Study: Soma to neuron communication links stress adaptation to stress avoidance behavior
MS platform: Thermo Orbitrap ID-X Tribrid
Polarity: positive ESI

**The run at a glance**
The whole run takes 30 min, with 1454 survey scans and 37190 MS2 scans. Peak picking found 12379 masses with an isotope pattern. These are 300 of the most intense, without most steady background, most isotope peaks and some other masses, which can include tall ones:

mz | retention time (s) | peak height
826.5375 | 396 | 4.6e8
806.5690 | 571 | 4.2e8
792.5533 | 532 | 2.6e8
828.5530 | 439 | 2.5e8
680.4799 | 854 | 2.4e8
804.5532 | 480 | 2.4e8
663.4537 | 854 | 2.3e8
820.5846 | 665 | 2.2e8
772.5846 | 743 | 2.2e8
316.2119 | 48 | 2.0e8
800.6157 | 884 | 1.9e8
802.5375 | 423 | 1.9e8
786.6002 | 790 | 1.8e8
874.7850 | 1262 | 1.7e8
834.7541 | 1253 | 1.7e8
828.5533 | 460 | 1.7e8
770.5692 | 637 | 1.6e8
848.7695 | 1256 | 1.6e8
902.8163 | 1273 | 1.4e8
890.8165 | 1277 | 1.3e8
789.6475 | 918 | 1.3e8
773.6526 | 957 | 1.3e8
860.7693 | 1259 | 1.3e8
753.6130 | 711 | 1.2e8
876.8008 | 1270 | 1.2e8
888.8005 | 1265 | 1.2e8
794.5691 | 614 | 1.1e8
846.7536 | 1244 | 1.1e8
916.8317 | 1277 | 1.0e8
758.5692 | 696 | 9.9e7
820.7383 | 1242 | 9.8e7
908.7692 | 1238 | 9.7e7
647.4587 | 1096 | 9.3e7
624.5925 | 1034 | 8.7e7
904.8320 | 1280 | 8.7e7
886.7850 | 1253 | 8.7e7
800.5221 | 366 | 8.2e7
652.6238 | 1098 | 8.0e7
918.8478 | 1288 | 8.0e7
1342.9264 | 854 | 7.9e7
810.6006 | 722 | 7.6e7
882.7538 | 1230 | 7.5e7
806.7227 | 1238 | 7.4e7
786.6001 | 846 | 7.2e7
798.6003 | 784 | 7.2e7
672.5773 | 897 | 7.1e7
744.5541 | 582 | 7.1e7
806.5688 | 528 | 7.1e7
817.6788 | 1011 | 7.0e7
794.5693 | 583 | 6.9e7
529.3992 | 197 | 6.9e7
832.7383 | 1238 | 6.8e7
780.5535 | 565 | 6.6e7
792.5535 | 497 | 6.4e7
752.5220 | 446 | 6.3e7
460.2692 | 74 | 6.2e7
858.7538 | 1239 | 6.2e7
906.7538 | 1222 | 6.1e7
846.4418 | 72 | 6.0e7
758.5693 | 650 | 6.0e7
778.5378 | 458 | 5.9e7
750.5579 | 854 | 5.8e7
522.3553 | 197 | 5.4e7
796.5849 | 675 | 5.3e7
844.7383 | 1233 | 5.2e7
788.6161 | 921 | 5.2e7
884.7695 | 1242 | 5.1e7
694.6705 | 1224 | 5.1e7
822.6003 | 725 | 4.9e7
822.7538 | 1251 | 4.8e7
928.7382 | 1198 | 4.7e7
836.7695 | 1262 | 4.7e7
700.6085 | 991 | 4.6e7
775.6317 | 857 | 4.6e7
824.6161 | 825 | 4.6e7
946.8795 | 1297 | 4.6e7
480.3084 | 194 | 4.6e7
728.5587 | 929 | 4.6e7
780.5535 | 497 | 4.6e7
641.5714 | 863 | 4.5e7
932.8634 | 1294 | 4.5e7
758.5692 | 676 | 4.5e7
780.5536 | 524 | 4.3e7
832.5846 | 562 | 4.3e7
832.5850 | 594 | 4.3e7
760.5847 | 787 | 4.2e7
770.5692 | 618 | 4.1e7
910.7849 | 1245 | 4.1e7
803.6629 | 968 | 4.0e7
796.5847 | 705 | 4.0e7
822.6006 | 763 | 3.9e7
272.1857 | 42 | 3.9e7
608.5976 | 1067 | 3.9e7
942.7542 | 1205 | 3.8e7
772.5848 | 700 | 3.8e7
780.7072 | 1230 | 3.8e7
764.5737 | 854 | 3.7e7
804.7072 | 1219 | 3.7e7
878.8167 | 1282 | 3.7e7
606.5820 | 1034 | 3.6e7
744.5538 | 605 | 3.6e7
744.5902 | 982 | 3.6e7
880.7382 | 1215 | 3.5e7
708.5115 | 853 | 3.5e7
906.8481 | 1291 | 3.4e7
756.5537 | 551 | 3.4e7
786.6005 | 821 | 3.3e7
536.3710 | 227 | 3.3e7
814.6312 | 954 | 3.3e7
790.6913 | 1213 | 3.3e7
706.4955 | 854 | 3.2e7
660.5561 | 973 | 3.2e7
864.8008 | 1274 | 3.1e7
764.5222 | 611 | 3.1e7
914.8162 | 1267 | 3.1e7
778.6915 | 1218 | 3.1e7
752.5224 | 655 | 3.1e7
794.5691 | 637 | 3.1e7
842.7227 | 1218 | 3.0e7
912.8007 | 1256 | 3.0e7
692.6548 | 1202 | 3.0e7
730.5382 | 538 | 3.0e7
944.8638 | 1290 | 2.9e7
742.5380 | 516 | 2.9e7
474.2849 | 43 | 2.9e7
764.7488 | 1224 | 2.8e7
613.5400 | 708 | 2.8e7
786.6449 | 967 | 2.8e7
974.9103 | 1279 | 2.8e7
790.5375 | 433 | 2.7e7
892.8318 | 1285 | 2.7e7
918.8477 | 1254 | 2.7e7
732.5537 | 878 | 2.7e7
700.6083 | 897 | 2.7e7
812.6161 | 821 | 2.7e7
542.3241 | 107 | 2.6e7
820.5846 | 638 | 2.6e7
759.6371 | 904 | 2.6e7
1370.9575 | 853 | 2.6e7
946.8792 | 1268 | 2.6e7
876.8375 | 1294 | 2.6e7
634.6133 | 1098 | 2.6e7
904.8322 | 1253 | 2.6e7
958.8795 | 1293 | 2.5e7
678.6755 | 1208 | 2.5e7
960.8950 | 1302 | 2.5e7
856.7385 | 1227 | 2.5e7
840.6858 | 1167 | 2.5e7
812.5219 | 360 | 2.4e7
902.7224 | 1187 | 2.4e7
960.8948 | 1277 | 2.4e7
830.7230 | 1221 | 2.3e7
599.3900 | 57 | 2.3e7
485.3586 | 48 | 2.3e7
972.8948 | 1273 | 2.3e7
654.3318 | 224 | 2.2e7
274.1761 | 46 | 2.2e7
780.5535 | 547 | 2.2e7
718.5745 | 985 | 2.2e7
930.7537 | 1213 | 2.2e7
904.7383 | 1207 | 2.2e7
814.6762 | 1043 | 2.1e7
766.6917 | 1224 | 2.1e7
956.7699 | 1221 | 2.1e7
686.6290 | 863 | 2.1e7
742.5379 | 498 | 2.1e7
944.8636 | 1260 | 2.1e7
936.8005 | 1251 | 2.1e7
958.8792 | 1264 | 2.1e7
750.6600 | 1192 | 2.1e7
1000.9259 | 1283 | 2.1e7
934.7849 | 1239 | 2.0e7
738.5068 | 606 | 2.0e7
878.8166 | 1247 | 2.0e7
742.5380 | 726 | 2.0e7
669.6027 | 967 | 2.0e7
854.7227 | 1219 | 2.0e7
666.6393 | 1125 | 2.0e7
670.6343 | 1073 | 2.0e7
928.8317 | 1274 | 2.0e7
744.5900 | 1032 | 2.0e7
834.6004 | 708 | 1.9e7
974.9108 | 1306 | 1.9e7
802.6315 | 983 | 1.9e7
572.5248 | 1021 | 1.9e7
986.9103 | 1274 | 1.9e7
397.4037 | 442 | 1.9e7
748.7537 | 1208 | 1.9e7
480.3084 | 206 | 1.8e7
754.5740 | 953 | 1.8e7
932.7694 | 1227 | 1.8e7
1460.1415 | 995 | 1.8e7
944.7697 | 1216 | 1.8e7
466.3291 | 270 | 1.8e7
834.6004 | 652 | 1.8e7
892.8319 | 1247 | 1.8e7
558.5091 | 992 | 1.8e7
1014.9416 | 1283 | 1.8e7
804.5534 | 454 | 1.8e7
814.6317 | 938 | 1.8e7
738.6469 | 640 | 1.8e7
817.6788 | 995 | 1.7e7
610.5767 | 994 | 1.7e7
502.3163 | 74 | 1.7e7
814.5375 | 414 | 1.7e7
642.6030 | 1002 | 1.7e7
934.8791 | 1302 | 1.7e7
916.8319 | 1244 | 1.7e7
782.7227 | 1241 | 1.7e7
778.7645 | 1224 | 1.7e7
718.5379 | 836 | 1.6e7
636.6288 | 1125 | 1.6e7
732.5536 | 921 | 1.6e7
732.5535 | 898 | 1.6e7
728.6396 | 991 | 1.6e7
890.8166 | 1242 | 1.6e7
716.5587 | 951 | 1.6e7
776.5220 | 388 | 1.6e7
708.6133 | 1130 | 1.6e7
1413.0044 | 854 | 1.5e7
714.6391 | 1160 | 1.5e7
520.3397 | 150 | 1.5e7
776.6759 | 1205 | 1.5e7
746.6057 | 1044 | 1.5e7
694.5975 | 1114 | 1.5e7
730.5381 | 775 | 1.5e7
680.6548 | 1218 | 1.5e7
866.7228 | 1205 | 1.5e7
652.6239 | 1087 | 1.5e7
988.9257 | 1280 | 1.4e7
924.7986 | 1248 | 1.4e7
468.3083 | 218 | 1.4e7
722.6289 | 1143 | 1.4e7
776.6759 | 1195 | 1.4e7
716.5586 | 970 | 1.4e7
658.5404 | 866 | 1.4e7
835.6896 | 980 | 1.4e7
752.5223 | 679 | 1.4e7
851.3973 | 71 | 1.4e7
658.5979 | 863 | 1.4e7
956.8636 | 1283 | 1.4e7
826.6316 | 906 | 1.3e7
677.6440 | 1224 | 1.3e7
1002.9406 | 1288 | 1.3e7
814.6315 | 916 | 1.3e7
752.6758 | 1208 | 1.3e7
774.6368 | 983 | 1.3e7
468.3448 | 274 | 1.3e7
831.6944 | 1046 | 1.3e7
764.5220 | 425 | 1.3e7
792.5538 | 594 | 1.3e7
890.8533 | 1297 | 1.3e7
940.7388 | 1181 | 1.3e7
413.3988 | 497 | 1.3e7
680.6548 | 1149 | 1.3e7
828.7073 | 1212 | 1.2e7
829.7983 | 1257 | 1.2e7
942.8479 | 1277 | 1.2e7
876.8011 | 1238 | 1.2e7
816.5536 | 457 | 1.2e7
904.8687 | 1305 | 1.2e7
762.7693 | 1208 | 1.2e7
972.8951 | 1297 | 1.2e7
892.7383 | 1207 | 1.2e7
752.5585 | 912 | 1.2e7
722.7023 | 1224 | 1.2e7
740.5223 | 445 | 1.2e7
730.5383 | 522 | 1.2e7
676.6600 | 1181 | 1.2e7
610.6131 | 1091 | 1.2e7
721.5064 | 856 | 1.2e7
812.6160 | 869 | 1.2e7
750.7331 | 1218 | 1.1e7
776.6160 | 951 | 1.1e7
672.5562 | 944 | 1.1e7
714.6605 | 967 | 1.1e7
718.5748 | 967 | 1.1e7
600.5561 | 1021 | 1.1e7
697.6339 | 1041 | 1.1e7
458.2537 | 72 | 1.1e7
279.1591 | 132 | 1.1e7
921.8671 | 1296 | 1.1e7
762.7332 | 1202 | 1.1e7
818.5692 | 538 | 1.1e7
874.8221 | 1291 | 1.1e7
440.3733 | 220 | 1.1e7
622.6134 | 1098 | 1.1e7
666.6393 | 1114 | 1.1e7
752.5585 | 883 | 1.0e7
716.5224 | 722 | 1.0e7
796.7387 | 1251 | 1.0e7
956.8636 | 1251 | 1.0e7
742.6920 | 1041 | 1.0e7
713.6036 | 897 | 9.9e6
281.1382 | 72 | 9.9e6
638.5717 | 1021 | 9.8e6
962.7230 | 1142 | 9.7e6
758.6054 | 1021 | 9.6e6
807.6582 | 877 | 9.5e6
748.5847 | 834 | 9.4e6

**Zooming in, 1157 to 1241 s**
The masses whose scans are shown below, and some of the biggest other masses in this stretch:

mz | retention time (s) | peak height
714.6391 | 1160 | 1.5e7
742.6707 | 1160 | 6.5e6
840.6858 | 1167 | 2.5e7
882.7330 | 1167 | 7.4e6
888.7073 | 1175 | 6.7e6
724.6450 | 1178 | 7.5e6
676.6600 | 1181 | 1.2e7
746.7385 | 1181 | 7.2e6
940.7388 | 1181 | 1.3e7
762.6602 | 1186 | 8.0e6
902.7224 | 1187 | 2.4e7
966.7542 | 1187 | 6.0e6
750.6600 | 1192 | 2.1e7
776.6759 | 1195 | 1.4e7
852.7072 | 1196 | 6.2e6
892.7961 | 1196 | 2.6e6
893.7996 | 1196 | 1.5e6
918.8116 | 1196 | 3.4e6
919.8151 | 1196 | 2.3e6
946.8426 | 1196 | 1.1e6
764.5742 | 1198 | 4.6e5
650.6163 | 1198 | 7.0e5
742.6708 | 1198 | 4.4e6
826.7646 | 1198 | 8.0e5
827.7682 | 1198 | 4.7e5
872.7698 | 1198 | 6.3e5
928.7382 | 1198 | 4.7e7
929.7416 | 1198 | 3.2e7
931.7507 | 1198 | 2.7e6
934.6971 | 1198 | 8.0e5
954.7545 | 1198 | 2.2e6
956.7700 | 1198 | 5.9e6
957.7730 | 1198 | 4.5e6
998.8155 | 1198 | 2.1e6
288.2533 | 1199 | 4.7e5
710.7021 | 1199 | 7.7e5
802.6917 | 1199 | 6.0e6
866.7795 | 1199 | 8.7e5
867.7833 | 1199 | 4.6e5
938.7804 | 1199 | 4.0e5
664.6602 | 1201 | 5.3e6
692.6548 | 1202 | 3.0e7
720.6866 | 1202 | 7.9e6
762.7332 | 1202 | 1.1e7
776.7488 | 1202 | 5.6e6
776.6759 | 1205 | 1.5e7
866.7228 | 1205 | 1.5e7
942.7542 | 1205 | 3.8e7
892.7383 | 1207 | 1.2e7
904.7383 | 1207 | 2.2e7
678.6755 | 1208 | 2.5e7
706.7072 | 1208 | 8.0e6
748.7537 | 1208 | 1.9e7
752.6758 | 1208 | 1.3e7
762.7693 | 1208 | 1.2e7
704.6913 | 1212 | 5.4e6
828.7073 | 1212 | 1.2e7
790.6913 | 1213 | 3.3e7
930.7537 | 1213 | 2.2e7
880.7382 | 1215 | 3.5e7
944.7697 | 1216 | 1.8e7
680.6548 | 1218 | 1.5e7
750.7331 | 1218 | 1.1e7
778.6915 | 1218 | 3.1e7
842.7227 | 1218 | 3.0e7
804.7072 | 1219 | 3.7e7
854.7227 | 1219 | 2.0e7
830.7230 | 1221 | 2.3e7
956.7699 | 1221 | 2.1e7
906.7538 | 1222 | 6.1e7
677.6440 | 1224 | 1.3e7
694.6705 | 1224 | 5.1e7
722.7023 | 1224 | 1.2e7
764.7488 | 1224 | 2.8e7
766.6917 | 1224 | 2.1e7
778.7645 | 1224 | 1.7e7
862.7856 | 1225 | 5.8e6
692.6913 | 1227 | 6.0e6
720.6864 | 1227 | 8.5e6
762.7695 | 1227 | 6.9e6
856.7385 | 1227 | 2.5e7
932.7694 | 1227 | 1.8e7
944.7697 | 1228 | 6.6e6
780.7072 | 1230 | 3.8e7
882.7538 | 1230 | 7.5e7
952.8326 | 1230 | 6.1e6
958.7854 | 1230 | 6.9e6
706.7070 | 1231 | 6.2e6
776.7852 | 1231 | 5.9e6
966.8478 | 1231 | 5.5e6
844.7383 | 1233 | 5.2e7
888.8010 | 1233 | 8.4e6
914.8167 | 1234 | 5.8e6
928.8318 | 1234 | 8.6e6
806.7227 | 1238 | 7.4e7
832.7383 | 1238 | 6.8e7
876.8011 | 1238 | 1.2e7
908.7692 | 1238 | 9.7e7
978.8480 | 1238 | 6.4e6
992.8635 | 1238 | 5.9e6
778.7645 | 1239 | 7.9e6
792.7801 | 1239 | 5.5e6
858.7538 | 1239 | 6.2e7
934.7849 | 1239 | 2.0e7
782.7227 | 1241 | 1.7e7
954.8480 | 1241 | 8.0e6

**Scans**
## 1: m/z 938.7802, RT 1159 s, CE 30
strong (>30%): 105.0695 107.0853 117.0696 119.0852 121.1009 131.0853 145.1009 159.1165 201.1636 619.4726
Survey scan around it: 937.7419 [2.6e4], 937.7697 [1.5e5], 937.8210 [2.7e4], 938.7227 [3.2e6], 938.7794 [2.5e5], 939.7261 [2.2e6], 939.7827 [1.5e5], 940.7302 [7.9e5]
Tentative composition C57H105NNaO7+. Another ion of the same compound would help confirm this. The spectrum may be mixed.

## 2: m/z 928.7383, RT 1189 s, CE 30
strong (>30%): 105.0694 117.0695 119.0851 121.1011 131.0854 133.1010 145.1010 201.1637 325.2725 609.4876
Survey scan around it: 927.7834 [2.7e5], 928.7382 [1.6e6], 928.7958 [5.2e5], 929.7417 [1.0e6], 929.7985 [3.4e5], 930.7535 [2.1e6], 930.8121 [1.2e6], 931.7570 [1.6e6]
Ion formula C60H98NO6+; adduct and structure open. Class: Glycerolipids.

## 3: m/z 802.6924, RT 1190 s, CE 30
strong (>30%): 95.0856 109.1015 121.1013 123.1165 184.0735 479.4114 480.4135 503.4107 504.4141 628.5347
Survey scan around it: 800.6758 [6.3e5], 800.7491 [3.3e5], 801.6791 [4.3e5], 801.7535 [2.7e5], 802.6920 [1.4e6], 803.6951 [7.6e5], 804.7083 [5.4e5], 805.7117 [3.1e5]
[M+NH4]+ of TG 47:4, C50H88O6 (rule-based lipid annotation).

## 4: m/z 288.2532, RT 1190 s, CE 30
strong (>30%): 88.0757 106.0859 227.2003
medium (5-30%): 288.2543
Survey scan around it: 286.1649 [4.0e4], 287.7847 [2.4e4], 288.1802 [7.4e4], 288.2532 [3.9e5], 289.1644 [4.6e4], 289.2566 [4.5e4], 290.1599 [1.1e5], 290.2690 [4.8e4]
Lauryl diethanolamide, CCCCCCCCCCCC(=O)N(CCO)CCO or a close isomer (C16H33NO3, [M+H]+). Class: Fatty Acyls.
Chance of each structure for C16H33NO3 [M+H]+:
- Lauryl diethanolamide, CCCCCCCCCCCC(=O)N(CCO)CCO 0.16
- other 0.84

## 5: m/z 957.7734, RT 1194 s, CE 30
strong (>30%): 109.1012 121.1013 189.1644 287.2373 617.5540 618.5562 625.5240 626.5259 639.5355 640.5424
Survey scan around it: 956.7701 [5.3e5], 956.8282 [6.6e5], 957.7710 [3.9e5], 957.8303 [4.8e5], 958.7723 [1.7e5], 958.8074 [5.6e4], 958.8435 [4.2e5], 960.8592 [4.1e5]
Tentative composition C62H102NO6+. What was isolated is the M+1 isotope of that ion. The spectrum may be mixed.

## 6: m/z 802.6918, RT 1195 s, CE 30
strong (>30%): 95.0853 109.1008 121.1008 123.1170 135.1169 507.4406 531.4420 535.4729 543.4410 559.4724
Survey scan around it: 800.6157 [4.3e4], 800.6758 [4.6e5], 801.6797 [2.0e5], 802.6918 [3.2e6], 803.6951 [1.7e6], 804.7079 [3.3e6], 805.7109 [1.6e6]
Lipid: TG 47:4 (C50H88O6, [M+NH4]+). Sum composition; the individual chains are not resolved.

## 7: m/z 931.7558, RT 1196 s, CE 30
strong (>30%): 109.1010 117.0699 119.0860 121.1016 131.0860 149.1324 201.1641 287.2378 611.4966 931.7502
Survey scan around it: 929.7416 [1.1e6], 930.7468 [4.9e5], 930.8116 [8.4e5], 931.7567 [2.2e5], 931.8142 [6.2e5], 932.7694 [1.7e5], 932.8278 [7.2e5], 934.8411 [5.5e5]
Tentative composition C60H100NO6+. Class: Glycerolipids. What was isolated is the M+1 isotope of that ion. The spectrum may be mixed.

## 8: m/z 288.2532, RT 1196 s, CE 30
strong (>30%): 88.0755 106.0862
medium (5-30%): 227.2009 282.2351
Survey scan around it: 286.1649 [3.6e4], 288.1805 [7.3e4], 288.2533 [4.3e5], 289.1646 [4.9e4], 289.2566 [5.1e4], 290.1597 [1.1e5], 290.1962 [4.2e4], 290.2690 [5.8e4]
Lauryl diethanolamide, CCCCCCCCCCCC(=O)N(CCO)CCO or a close isomer (C16H33NO3, [M+H]+). Class: Fatty Acyls.
Chance of each structure for C16H33NO3 [M+H]+:
- Lauryl diethanolamide, CCCCCCCCCCCC(=O)N(CCO)CCO 0.16
- other 0.84

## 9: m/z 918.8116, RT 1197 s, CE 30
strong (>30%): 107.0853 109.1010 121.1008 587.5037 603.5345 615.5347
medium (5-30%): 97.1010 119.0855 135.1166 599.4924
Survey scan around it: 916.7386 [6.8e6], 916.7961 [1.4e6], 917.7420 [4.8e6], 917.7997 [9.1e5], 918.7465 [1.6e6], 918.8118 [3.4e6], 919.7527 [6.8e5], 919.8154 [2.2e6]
Ion C57H108NO7+, likely [M+NH4]+ of C57H104O7; structure open. Class: Glycerolipids.

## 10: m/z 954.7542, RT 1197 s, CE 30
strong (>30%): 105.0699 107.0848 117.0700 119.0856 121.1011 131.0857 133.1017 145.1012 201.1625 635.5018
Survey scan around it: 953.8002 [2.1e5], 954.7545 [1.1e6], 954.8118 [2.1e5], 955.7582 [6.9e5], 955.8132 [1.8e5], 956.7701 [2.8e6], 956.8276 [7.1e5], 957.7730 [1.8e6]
Ion formula C62H100NO6+; adduct and structure open. Class: Glycerolipids.

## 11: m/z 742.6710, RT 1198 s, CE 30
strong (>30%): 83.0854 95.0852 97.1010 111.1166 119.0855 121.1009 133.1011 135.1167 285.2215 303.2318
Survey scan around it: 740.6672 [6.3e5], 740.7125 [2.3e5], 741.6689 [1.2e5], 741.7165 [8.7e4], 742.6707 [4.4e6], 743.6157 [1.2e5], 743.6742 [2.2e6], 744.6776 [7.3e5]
Ion C48H88NO4+, likely [M+NH4]+ of C48H84O4; structure open.

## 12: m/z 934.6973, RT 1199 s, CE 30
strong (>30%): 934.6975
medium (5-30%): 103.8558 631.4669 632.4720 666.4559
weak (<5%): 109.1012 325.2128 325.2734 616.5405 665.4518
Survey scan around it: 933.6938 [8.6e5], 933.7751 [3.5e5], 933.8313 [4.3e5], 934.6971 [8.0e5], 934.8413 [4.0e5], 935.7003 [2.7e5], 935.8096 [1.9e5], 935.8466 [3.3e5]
Ion formula C60H94NaO6+; adduct and structure open. Class: Glycerolipids. What was isolated is the M+1 isotope of that ion.

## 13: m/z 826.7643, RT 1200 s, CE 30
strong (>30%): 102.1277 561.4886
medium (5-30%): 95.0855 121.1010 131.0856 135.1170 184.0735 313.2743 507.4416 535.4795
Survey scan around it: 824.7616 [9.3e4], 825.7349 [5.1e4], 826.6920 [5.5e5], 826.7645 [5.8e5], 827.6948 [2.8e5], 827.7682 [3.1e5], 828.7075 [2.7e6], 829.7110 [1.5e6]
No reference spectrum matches. No formula scored well. Low-mass fragments fit 135.1170 C10H15+, 131.0856 C10H11+, 121.1010 C9H13+, 102.1277 C6H16N+, 95.0855 C7H11+.

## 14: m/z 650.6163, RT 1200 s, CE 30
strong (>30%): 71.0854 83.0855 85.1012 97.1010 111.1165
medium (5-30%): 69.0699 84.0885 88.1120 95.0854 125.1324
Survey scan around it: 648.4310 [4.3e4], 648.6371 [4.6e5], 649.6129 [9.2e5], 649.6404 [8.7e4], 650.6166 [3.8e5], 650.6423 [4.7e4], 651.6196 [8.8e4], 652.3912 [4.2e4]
Tentative composition C42H81O4+. What was isolated is the M+1 isotope of that ion.

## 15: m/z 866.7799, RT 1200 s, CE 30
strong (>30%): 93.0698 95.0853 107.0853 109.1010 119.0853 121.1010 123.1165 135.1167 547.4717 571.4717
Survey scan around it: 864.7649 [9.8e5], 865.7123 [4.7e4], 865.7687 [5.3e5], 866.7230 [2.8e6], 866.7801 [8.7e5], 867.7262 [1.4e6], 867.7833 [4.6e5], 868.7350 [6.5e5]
Tentative composition C53H104NO7+. The call may need more than this one scan. The spectrum may be mixed.

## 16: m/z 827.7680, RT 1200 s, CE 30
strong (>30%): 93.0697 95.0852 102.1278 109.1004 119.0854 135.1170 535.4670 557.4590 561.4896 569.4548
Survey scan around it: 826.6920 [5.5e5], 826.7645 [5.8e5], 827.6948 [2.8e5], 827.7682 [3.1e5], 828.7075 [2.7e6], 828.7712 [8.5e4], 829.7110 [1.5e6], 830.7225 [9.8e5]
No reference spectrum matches. No formula scored well. Low-mass fragments fit 135.1170 C10H15+, 119.0854 C9H11+, 102.1278 C6H16N+, 95.0852 C7H11+, 93.0697 C7H9+.

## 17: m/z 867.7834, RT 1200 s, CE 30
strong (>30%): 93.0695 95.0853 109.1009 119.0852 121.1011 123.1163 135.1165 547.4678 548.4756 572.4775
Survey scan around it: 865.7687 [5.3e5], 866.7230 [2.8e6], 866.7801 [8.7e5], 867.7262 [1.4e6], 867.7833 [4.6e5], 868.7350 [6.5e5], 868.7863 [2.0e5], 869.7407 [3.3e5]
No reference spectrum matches. No formula scored well. Low-mass fragments fit 135.1165 C10H15+, 121.1011 C9H13+, 109.1009 C8H13+, 95.0853 C7H11+, 93.0695 C7H9+. The spectrum may be mixed.

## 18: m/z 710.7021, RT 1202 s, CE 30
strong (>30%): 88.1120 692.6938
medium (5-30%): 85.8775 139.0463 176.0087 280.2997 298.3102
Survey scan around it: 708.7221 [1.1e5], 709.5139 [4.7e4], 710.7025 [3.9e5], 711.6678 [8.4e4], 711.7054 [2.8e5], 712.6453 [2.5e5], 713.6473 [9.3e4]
Tentatively the lipid Cer 45:0;O3 (C45H91NO4, [M+H]+). This scan alone may not settle the call.

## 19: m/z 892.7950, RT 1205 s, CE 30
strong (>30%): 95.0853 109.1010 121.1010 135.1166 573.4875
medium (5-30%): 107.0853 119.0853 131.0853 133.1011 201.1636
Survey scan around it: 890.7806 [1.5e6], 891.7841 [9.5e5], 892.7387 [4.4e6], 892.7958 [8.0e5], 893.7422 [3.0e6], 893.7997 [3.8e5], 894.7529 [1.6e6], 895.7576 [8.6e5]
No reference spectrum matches. No formula scored well. Low-mass fragments fit 135.1166 C10H15+, 121.1010 C9H13+, 119.0853 C9H11+, 109.1010 C8H13+, 95.0853 C7H11+. The spectrum may be mixed.

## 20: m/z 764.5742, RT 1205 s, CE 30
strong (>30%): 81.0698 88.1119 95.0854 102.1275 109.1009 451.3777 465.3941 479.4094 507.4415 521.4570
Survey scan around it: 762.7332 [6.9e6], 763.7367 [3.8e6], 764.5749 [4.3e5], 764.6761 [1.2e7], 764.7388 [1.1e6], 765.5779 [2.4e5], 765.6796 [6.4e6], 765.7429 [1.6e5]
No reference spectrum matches. No formula scored well. Low-mass fragments fit 109.1009 C8H13+, 102.1275 C6H16N+, 95.0854 C7H11+, 88.1119 C5H14N+, 81.0698 C6H9+. The spectrum may be mixed.

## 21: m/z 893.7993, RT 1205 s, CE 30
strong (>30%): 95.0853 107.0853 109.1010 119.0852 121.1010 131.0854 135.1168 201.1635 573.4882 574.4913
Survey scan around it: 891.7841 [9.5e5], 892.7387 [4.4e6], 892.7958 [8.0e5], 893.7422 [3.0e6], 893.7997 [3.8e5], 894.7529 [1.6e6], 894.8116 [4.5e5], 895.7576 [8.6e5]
Tentative composition C55H106NO7+. What was isolated is the M+1 isotope of that ion. The spectrum may be mixed.

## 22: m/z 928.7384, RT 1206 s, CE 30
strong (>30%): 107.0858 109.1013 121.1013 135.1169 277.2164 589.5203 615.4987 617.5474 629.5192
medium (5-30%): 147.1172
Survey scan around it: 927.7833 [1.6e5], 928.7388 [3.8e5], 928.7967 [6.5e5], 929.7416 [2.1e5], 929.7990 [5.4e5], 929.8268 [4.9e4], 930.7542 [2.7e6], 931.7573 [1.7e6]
Ion formula C60H98NO6+; adduct and structure open. Class: Glycerolipids.

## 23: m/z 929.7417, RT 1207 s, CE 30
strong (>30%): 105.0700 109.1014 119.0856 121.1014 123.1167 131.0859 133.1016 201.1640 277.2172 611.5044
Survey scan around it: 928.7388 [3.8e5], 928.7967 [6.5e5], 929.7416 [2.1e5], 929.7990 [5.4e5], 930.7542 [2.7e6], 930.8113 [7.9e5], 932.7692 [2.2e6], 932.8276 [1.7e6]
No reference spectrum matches. No formula scored well. Low-mass fragments fit 123.1167 C9H15+, 121.1014 C9H13+, 119.0856 C9H11+, 109.1014 C8H13+, 105.0700 C8H9+. The spectrum may be mixed.

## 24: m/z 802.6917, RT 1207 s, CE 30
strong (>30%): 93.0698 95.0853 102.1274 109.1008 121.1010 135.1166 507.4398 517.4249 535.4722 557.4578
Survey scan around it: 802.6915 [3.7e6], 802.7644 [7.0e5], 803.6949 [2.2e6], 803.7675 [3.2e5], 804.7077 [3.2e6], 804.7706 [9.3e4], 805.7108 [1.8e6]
Ion formula C50H92NO6+; adduct and structure open. Class: Glycerolipids.

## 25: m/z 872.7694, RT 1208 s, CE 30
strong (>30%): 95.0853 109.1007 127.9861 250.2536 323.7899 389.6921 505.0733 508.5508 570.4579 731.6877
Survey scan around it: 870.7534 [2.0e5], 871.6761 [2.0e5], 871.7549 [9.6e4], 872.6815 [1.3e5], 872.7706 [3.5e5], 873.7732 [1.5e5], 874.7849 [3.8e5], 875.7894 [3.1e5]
Ion formula C55H102NO6+; adduct and structure open. This scan alone may not settle the call.

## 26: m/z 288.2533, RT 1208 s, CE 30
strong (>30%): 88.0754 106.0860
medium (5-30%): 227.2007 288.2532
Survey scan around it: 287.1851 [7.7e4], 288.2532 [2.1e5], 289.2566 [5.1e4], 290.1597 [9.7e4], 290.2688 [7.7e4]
Lauryl diethanolamide, CCCCCCCCCCCC(=O)N(CCO)CCO or a close isomer (C16H33NO3, [M+H]+). Class: Fatty Acyls.
Chance of each structure for C16H33NO3 [M+H]+:
- Lauryl diethanolamide, CCCCCCCCCCCC(=O)N(CCO)CCO 0.16
- other 0.84

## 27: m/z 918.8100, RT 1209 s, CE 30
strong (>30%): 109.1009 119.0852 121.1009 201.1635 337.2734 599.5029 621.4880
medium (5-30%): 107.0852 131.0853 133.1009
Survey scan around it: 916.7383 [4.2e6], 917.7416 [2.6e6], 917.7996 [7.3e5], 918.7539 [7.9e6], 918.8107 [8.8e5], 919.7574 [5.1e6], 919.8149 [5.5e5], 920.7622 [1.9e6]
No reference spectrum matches. No formula scored well. Low-mass fragments fit 133.1009 C10H13+, 131.0853 C10H11+, 121.1009 C9H13+, 119.0852 C9H11+, 109.1009 C8H13+. The spectrum may be mixed.

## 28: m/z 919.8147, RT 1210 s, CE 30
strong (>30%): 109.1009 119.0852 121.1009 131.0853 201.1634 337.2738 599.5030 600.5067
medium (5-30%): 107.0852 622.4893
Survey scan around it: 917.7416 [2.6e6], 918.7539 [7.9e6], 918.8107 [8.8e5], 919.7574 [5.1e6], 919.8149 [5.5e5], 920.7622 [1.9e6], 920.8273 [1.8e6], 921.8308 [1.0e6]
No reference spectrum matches. No formula scored well. Low-mass fragments fit 131.0853 C10H11+, 121.1009 C9H13+, 119.0852 C9H11+, 109.1009 C8H13+, 107.0852 C8H11+. The spectrum may be mixed.

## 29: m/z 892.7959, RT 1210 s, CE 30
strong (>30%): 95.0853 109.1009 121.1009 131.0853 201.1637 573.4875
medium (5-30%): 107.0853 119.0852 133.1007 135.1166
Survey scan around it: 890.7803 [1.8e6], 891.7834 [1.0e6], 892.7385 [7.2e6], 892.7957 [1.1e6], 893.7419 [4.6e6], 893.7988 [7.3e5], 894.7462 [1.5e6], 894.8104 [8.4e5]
Tentative composition C55H106NO7+. This scan alone may not settle the call. The spectrum may be mixed.

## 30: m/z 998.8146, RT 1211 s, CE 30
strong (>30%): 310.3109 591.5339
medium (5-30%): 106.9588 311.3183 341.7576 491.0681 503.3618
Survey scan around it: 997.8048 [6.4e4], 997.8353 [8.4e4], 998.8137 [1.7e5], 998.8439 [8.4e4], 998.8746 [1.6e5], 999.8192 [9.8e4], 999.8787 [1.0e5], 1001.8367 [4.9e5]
Tentative composition C58H113NO9P+. This scan alone may not settle the call. The spectrum may be mixed.

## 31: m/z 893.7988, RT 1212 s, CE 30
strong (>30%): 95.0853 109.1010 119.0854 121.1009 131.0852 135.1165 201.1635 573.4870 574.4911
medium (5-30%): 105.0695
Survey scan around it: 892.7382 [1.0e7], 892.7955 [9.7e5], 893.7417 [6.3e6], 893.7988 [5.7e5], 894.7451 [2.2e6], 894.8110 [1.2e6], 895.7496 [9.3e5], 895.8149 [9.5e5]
Tentative composition C55H106NO7+. What was isolated is the M+1 isotope of that ion. The spectrum may be mixed.

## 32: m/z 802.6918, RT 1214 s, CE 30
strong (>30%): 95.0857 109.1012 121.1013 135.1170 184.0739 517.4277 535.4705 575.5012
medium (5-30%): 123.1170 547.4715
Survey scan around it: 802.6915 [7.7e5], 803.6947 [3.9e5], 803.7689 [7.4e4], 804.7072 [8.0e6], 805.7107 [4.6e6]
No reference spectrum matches. No formula scored well. Low-mass fragments fit 135.1170 C10H15+, 123.1170 C9H15+, 121.1013 C9H13+, 109.1012 C8H13+, 95.0857 C7H11+.

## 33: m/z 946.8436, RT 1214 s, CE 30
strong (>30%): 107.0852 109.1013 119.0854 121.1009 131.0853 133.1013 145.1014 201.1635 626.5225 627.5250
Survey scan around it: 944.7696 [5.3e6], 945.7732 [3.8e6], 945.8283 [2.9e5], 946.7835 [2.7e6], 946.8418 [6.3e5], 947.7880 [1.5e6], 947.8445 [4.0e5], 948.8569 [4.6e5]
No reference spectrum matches. No formula scored well. Low-mass fragments fit 133.1013 C10H13+, 131.0853 C10H11+, 119.0854 C9H11+, 109.1013 C8H13+, 107.0852 C8H11+. The spectrum may be mixed.

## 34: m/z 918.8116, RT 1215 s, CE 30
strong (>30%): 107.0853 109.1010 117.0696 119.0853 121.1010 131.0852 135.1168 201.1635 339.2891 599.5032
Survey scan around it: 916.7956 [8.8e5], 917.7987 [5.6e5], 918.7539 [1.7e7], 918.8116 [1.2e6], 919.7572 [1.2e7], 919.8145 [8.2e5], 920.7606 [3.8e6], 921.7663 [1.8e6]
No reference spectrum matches. No formula scored well. Low-mass fragments fit 135.1168 C10H15+, 131.0852 C10H11+, 121.1010 C9H13+, 119.0853 C9H11+, 107.0853 C8H11+. The spectrum may be mixed.

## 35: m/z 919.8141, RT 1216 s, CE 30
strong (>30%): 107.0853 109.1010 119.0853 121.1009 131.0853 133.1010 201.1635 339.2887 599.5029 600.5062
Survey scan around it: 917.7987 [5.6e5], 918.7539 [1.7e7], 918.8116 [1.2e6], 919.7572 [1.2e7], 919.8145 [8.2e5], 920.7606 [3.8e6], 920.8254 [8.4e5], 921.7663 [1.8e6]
Ion formula C57H108NO7+; adduct and structure open. Class: Glycerolipids. What was isolated is the M+1 isotope of that ion. The spectrum may be mixed.

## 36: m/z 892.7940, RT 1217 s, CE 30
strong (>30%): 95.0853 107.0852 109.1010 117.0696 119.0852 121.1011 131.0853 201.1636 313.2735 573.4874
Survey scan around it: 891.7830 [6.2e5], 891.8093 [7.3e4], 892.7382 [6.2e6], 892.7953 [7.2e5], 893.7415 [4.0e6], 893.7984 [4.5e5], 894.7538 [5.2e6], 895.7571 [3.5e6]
Tentative composition C55H106NO7+. This scan alone may not settle the call. The spectrum may be mixed.

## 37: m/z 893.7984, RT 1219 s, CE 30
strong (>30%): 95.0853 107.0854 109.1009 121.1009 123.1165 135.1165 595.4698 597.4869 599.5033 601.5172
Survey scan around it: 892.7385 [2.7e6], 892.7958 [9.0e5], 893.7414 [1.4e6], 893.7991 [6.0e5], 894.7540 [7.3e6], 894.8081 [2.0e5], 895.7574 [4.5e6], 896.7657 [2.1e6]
Tentative composition C55H106NO7+. What was isolated is the M+1 isotope of that ion. The spectrum may be mixed.

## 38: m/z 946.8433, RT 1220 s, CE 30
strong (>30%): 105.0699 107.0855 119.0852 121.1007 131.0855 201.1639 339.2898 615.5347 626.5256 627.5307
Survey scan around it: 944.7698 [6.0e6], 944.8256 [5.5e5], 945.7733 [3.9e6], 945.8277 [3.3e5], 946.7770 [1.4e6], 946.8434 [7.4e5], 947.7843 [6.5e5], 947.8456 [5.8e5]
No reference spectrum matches. No formula scored well. Low-mass fragments fit 131.0855 C10H11+, 121.1007 C9H13+, 119.0852 C9H11+, 107.0855 C8H11+, 105.0699 C8H9+. The spectrum may be mixed.

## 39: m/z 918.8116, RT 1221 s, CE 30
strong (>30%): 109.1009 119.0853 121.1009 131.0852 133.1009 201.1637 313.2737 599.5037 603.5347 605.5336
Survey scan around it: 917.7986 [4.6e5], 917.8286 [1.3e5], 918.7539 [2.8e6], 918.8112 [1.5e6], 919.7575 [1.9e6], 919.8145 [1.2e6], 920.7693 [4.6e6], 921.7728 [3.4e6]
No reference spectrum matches. No formula scored well. Low-mass fragments fit 133.1009 C10H13+, 131.0852 C10H11+, 121.1009 C9H13+, 119.0853 C9H11+, 109.1009 C8H13+. The spectrum may be mixed.

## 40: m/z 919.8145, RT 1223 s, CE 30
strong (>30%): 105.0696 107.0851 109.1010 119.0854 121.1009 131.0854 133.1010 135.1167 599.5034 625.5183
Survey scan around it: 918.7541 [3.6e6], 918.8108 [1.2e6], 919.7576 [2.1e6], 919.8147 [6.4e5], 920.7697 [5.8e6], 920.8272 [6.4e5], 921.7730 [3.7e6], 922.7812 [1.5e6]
Ion formula C57H108NO7+; adduct and structure open. Class: Glycerolipids. What was isolated is the M+1 isotope of that ion. The spectrum may be mixed.

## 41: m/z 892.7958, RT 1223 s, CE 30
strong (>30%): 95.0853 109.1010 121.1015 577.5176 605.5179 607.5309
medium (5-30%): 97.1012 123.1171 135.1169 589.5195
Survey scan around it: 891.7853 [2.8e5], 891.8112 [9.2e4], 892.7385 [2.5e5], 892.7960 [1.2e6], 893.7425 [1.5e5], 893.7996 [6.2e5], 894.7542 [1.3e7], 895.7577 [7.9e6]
Ion C55H106NO7+, likely [M+NH4]+ of C55H102O7; structure open. Class: Glycerolipids.

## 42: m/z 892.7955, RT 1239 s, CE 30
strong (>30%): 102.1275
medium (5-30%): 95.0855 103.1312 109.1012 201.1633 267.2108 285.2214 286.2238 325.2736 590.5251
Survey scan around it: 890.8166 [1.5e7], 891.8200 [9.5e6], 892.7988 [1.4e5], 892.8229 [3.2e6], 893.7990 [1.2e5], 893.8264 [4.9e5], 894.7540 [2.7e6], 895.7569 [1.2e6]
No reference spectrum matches. No formula scored well. Low-mass fragments fit 109.1012 C8H13+, 102.1275 C6H16N+, 95.0855 C7H11+. The spectrum may be mixed.

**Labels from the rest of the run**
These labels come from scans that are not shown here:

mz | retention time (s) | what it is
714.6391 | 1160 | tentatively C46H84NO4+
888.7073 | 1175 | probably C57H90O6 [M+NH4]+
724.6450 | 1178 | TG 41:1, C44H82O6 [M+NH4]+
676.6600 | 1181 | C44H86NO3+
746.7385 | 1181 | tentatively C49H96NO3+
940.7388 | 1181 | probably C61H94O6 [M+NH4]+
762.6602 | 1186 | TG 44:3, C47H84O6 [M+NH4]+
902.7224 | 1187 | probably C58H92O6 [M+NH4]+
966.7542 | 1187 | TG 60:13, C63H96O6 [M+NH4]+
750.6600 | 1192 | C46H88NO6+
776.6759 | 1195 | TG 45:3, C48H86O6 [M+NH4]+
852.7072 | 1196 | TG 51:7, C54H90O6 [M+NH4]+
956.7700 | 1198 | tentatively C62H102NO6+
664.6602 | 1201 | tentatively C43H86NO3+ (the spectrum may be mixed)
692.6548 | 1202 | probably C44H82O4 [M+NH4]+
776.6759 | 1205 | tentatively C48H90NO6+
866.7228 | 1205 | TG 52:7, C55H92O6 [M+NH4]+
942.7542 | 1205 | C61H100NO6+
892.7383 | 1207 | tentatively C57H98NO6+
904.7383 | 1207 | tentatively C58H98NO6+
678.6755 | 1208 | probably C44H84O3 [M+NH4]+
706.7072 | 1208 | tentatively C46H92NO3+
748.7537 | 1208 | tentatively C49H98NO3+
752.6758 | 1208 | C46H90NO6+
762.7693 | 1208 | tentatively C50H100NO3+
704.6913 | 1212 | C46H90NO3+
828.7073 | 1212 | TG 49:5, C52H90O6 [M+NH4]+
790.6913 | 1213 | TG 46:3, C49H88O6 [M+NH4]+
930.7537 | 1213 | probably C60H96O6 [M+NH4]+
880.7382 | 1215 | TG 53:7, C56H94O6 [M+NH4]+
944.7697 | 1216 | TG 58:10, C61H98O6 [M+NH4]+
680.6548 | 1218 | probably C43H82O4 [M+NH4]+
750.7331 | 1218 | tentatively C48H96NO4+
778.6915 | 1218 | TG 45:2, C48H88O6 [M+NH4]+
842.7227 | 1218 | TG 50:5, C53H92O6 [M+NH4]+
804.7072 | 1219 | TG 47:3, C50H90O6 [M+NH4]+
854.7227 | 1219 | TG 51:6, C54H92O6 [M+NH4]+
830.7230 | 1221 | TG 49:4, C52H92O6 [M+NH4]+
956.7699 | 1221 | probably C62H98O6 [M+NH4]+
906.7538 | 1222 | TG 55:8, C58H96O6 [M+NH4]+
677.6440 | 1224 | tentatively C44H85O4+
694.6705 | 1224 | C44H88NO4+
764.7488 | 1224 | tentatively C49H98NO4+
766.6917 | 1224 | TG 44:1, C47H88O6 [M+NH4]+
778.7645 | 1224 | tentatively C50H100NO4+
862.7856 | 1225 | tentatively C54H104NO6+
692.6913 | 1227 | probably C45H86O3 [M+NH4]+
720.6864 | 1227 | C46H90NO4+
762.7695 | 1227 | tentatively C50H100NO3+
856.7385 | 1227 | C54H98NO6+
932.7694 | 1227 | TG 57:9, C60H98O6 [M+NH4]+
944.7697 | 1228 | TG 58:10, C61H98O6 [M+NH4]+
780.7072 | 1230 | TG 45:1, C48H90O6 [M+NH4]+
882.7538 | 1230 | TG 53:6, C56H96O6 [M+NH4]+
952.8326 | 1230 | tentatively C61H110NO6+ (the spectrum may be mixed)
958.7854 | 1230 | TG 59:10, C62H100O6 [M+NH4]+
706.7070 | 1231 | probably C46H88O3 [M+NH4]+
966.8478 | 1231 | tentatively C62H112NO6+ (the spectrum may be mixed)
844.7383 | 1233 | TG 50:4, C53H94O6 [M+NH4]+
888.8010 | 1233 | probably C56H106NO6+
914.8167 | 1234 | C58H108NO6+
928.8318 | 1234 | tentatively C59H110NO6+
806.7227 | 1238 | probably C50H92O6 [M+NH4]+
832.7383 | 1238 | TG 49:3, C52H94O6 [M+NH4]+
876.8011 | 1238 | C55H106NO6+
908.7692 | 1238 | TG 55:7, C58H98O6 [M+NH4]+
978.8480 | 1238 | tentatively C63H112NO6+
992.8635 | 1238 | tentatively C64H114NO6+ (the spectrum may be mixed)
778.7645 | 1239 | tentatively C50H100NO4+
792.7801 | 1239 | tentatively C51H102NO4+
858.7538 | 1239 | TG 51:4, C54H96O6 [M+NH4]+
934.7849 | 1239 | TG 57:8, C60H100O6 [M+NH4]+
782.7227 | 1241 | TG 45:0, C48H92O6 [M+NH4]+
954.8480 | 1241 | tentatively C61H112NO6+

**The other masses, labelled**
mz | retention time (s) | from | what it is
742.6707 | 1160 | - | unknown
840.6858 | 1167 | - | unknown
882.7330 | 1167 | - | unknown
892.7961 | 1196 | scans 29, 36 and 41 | probably C55H102O7 [M+NH4]+
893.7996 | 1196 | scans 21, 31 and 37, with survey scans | probably an isotope peak of 892.7961
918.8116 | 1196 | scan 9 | probably C57H104O7 [M+NH4]+
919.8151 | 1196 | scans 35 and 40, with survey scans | probably an isotope peak of 918.8116
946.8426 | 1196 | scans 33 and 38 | unknown
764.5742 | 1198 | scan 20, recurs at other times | unknown (perhaps background, or a peak's tail)
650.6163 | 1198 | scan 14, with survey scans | probably an isotope peak of 649.6131
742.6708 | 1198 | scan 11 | probably C48H84O4 [M+NH4]+
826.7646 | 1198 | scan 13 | unknown
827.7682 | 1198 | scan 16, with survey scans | probably an isotope peak of 826.7646
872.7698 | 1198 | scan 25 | probably C55H102NO6+
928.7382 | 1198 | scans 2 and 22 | C60H98NO6+
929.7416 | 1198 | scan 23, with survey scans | probably an isotope peak of 928.7382
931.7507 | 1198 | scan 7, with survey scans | probably an isotope peak of 928.7382
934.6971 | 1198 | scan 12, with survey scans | probably an isotope peak of 933.6938
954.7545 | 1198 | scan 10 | C62H100NO6+
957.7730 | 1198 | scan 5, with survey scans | probably an isotope peak of 956.7700
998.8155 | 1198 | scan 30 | tentatively C58H113NO9P+ (the spectrum may be mixed)
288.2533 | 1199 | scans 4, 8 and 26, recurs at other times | Lauryl diethanolamide or an isomer, C16H33NO3 [M+H]+, usually a lab contaminant (perhaps background, or a peak's tail)
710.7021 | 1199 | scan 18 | tentatively Cer 45:0;O3, C45H91NO4 [M+H]+
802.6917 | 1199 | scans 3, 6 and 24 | TG 47:4, C50H88O6 [M+NH4]+
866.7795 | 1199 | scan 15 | tentatively C53H104NO7+ (the spectrum may be mixed)
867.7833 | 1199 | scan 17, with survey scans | probably an isotope peak of 866.7795
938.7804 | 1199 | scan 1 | tentatively C57H105NNaO7+ (the spectrum may be mixed)
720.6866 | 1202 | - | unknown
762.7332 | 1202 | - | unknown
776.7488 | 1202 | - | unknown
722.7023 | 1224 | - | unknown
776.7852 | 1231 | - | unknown